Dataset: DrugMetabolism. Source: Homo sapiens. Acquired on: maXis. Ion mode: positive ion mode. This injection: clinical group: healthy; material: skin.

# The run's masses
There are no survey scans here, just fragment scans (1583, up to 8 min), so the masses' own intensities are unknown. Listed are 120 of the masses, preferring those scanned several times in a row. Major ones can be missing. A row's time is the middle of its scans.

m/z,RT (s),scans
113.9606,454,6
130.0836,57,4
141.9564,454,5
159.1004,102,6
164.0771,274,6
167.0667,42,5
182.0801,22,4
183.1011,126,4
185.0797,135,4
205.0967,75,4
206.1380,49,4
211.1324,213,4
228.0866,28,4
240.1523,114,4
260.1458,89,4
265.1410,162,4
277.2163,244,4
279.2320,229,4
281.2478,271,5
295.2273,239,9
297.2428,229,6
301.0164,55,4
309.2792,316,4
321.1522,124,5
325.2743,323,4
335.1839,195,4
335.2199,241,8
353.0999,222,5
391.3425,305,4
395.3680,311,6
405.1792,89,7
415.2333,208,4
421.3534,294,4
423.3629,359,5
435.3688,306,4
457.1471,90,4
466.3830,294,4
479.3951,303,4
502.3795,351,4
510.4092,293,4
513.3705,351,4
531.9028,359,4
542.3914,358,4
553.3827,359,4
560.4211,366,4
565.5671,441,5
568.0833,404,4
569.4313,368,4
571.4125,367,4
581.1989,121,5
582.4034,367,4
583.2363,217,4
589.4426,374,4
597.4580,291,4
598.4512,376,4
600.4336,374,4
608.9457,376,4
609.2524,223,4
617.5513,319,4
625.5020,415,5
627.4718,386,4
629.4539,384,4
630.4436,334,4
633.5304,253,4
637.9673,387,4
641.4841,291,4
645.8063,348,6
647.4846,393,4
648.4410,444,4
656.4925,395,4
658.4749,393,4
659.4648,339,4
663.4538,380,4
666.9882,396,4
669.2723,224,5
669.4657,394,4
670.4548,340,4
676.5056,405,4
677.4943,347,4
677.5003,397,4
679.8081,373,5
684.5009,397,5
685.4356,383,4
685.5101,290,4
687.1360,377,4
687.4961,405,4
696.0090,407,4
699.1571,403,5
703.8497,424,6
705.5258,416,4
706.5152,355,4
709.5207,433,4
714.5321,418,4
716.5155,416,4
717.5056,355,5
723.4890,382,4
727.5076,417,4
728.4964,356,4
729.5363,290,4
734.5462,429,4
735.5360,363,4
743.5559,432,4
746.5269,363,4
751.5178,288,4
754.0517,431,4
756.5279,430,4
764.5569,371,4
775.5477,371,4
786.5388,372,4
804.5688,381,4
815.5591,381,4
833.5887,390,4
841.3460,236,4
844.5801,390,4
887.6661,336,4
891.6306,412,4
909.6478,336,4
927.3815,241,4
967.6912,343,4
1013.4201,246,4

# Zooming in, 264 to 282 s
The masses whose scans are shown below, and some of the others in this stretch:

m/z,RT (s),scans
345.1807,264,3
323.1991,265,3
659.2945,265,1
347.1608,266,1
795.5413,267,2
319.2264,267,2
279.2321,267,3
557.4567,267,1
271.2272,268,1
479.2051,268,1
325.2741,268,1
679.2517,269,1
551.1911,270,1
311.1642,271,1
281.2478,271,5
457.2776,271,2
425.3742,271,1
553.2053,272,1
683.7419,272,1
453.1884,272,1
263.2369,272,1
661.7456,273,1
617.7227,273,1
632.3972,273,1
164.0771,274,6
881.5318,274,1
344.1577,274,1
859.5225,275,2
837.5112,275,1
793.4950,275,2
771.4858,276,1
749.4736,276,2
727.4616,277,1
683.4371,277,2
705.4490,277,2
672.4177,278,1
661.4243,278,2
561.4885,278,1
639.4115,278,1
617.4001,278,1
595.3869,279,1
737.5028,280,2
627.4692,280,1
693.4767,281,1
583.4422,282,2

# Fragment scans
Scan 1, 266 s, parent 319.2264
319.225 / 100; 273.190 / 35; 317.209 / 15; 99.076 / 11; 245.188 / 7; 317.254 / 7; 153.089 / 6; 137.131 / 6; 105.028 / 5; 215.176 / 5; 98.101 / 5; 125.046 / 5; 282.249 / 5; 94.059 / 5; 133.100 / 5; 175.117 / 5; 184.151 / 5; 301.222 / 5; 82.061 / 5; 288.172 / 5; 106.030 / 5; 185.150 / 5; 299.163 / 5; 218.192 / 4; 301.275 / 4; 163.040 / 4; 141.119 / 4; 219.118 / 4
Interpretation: Tentative composition C20H31O3+. This scan alone may not settle the call.

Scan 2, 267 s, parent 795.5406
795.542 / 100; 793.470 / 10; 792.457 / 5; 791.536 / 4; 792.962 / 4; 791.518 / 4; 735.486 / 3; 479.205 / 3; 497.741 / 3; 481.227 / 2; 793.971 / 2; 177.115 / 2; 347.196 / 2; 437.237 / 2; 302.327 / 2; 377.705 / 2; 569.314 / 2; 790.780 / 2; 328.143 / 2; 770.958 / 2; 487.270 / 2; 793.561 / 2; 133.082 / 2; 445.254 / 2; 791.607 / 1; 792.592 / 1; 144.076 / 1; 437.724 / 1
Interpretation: Tentative composition C39H80NaO14+. Another ion of the same compound would help confirm this.

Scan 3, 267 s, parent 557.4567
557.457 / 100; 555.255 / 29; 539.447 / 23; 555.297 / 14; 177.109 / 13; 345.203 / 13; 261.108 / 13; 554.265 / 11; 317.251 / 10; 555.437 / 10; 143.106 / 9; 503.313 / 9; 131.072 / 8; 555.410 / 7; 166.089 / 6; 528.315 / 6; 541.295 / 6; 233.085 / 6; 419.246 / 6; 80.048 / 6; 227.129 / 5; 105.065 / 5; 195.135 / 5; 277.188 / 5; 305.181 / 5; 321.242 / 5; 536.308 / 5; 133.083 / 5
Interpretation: Tentative composition C36H61O4+. This scan alone may not settle the call.

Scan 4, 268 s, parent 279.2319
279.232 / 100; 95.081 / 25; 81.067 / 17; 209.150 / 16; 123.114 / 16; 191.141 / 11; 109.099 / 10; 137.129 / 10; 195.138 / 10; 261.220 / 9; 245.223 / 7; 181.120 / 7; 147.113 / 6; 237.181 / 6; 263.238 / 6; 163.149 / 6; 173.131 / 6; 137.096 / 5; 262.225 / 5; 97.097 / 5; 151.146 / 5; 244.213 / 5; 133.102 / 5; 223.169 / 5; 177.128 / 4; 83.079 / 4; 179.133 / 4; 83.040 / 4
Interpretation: Ion formula C18H31O2+; adduct and structure open.

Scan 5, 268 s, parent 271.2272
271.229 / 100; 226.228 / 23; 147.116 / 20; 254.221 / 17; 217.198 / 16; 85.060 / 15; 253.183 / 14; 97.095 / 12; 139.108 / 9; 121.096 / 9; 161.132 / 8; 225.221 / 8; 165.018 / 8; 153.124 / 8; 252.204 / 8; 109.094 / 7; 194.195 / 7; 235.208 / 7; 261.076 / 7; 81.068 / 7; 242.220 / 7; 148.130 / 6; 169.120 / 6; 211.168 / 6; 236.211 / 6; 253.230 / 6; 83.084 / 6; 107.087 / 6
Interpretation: Mass differences fit CH2O2 to 225.221. Low-mass fragments fit 83.084 C6H11+.

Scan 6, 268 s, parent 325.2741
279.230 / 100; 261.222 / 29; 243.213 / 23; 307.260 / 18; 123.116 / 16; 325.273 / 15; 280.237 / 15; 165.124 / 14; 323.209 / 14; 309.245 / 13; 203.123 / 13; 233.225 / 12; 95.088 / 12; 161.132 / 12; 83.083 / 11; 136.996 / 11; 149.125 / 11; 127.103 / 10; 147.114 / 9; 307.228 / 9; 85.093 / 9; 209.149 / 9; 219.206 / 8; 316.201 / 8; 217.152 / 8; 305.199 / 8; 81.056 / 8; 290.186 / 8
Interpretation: Ion formula C20H37O3+; adduct and structure open.
Peaks:
  123.116 C9H15+
  147.114 C11H15+
  161.132 C12H17+
  233.225 C17H29+
  261.222 C18H29O+
  279.230 C18H31O2+
  307.260 C20H35O2+
  325.273 precursor

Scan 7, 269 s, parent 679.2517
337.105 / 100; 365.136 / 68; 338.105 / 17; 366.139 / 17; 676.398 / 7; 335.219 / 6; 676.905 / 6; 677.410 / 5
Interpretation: Tentative composition C38H40NaO10+. Another ion of the same compound would help confirm this.

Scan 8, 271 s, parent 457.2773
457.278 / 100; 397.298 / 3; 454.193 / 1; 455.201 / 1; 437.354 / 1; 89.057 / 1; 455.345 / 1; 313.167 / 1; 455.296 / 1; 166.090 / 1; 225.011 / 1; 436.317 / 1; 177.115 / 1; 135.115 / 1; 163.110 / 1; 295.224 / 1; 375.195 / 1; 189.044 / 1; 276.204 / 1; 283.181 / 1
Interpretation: Tentative composition C22H42NaO8+. Another ion of the same compound would help confirm this.

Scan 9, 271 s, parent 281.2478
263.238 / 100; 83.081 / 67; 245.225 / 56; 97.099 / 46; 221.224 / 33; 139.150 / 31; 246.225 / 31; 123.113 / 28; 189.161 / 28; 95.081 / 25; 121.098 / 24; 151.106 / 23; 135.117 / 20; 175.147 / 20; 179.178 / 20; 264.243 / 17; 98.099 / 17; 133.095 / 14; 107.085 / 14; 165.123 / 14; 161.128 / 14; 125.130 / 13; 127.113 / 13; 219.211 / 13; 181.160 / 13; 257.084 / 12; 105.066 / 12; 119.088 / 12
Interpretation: Ion formula C18H33O2+; adduct and structure open. This scan alone may not settle the call. Much of the strong signal is not assigned to this ion.

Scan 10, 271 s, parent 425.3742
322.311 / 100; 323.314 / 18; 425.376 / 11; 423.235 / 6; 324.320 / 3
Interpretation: [M+H]+ of C25H48N2O3; a weak lead is CCCCCCCCC=CCCCCCCCC(=O)NCCC[N+](C)(C)CC(=O)[O-] or something close to it.
Peaks:
  322.311 C21H40NO+

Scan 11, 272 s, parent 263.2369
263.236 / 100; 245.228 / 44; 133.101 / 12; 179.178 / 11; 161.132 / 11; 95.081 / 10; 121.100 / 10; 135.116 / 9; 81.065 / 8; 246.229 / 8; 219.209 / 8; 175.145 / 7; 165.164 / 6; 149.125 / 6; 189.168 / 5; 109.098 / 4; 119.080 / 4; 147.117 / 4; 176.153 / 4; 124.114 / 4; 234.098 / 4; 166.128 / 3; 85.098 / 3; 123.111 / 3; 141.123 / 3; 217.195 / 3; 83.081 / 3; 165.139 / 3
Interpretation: Ion formula C18H31O+; adduct and structure open.

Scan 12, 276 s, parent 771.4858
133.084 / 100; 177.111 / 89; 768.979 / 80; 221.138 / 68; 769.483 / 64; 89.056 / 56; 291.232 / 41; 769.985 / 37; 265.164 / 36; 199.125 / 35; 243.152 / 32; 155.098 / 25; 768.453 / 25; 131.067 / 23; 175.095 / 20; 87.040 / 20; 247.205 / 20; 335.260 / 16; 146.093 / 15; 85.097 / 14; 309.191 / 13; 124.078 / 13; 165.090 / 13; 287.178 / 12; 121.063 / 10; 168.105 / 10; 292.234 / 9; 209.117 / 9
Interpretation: Not annotated.

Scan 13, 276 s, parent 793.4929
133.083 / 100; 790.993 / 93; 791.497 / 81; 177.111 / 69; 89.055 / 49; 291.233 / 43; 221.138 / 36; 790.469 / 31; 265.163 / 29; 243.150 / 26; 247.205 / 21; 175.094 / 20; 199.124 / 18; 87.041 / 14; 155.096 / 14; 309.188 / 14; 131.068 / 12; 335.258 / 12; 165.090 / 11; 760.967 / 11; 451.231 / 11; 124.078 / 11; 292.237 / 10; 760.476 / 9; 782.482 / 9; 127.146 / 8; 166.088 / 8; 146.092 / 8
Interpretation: Low-mass fragments fit 127.146 C9H19+.

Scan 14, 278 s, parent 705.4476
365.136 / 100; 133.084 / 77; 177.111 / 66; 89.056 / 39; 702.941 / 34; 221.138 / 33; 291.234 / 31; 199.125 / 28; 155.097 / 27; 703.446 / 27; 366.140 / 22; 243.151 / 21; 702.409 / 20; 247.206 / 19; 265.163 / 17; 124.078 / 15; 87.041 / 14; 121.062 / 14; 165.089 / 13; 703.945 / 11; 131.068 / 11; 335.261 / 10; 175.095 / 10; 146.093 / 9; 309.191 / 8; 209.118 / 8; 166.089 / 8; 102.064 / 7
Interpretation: Tentative composition C36H65O13+.
Peaks:
  131.068 C6H11O3+
  133.084 C6H13O3+
  165.089 C10H13O2+
  175.095 C8H15O4+
  177.111 C8H17O4+
  221.138 C10H21O5+
  247.206 C17H27O+
  265.163 C12H25O6+
  309.191 C14H29O7+
  365.136 C22H21O5+
Candidates for C36H64O13 [M+H]+, with the chance of each:
  CC(C)(C)CC(C)(C)c1ccc(OCCOCCOCCOCCOCCOCCOCCOCCOCCOCCOCC(=O)O)cc1 10%
  CCCCCCCCCc1ccc(OCCOCCOCCOCCOCCOCCOCCOCCOCCOCCOC(=O)O)cc1 (in silico) 8%
  none of these 82%

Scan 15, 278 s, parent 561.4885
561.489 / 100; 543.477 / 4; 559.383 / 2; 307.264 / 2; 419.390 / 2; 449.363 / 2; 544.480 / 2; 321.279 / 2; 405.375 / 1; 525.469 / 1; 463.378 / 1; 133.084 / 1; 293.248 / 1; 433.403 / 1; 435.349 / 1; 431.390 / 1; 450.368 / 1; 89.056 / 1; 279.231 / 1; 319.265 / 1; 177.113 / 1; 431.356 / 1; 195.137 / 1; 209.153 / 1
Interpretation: Ion formula C36H65O4+; adduct and structure open.
Peaks:
  195.137 C12H19O2+
  209.153 C13H21O2+
  279.231 C18H31O2+
  293.248 C19H33O2+
  307.264 C20H35O2+
  321.279 C21H37O2+
  419.390 C28H51O2+
  431.390 C29H51O2+
  433.403 C29H53O2+
  435.349 C27H47O4+
  449.363 C28H49O4+
  463.378 C29H51O4+
  543.477 C36H63O3+
  561.489 precursor

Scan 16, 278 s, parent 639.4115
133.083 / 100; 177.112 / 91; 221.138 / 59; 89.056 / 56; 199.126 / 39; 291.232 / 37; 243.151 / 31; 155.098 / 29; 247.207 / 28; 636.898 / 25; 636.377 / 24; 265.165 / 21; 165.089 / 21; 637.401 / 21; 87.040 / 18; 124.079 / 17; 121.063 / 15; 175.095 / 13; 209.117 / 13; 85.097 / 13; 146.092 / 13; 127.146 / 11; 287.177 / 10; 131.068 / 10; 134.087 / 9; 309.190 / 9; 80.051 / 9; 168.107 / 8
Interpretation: Low-mass fragments fit 127.146 C9H19+, 80.051 C5H6N+.

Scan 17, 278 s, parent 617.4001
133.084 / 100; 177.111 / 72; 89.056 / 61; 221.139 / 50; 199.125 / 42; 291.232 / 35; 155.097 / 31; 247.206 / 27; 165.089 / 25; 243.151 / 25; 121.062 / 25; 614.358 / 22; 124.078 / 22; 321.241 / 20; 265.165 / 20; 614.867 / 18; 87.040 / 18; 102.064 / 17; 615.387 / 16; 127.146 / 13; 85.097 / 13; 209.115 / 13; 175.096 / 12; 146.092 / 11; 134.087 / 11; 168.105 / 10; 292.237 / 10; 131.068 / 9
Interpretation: Low-mass fragments fit 127.146 C9H19+, 102.064 C3H8N3O+.

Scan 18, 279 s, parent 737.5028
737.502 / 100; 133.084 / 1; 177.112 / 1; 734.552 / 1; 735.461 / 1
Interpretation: Likely CCCCCCCCCCCCOCCOCCOCCOCCOCCOCCOCCOCCOCCOCCOCCOCCO or a close isomer (C36H74O13, [M+Na]+).
Peaks:
  133.084 C6H13O3+
  177.112 C8H17O4+
  737.502 precursor

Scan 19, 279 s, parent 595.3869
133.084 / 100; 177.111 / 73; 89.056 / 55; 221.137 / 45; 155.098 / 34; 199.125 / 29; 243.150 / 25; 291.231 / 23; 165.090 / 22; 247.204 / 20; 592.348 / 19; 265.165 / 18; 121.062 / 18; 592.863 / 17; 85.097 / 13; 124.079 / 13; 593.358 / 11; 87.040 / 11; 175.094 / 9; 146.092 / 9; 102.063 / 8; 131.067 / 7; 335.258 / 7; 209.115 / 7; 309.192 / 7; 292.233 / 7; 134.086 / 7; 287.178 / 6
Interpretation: Tentative composition C31H56NaO9+. This scan alone may not settle the call.
Peaks:
  121.062 C6H10NaO+
  165.090 C10H13O2+
  175.094 C8H15O4+
  247.204 C17H27O+
  265.165 C12H25O6+
  291.231 C19H31O2+
  335.258 C21H35O3+
Candidates for C31H56O9 [M+Na]+, with the chance of each:
  CCCCCCCCCc1ccc(OCCOCCOCCOCCOCCOCCOCCOCCO)cc1 19%
  CCCCCCC(C)(C)c1ccc(OCCOCCOCCOCCOCCOCCOCCOCCO)cc1 11%
  none of these 70%

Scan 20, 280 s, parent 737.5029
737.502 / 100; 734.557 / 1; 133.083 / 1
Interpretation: Tentative composition C36H74NaO13+. This scan alone may not settle the call.

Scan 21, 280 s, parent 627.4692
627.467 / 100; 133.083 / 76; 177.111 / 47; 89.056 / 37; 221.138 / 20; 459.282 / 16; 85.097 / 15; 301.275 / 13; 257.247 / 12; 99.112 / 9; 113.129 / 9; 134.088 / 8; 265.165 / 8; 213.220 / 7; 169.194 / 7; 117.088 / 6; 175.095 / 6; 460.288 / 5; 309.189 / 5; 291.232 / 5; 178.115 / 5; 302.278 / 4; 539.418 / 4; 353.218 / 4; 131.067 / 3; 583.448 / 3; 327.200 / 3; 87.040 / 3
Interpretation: Tentative composition C32H67O11+. This scan alone may not settle the call.

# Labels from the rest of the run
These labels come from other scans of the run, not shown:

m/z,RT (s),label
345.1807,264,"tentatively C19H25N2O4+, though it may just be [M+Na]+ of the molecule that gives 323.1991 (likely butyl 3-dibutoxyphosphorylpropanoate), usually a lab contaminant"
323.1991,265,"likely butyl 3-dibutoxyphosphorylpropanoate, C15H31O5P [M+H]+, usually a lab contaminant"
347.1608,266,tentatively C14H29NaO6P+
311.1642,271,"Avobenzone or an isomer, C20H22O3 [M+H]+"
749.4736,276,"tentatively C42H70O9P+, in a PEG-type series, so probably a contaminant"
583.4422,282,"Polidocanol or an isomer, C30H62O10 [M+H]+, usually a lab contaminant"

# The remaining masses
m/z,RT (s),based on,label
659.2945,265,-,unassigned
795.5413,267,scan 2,tentatively C39H80NaO14+
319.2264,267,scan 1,tentatively C20H31O3+
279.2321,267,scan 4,probably C18H31O2+
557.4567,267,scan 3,tentatively C36H61O4+
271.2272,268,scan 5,unassigned
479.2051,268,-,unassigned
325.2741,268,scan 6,C20H37O3+
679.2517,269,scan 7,tentatively C38H40NaO10+
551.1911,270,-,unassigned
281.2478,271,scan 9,probably C18H33O2+ (the spectrum may be mixed)
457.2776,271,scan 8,tentatively C22H42NaO8+
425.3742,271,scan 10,"tentatively CCCCCCCCC=CCCCCCCCC(=O)NCCC[N+](C)(C)CC(=O)[O-] or an isomer, C25H48N2O3 [M+H]+, usually a lab contaminant"
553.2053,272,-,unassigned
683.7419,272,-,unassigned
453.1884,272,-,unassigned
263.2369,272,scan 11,probably C18H31O+
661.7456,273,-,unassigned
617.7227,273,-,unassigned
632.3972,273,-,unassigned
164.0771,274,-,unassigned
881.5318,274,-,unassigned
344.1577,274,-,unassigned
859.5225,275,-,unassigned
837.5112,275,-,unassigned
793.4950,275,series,"likely a PEG-type polymer or detergent, one of a series 44.026 Da apart in neutral mass"
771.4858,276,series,"likely a PEG-type polymer or detergent, one of a series 44.026 Da apart in neutral mass"
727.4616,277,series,"likely a PEG-type polymer or detergent, one of a series 44.026 Da apart in neutral mass"
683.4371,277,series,"likely a PEG-type polymer or detergent, one of a series 44.026 Da apart in neutral mass"
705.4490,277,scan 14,"tentatively C36H65O13+, in a PEG-type series, so probably a contaminant"
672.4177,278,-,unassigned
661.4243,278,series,"likely a PEG-type polymer or detergent, one of a series 44.026 Da apart in neutral mass"
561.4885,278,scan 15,C36H65O4+
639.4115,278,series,"likely a PEG-type polymer or detergent, one of a series 44.026 Da apart in neutral mass"
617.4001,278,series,"likely a PEG-type polymer or detergent, one of a series 44.026 Da apart in neutral mass"
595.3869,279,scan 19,"tentatively C31H56NaO9+, in a PEG-type series, so probably a contaminant"
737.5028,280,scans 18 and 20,"likely CCCCCCCCCCCCOCCOCCOCCOCCOCCOCCOCCOCCOCCOCCOCCOCCO or an isomer, C36H74O13 [M+Na]+, usually a lab contaminant"
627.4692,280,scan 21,tentatively C32H67O11+
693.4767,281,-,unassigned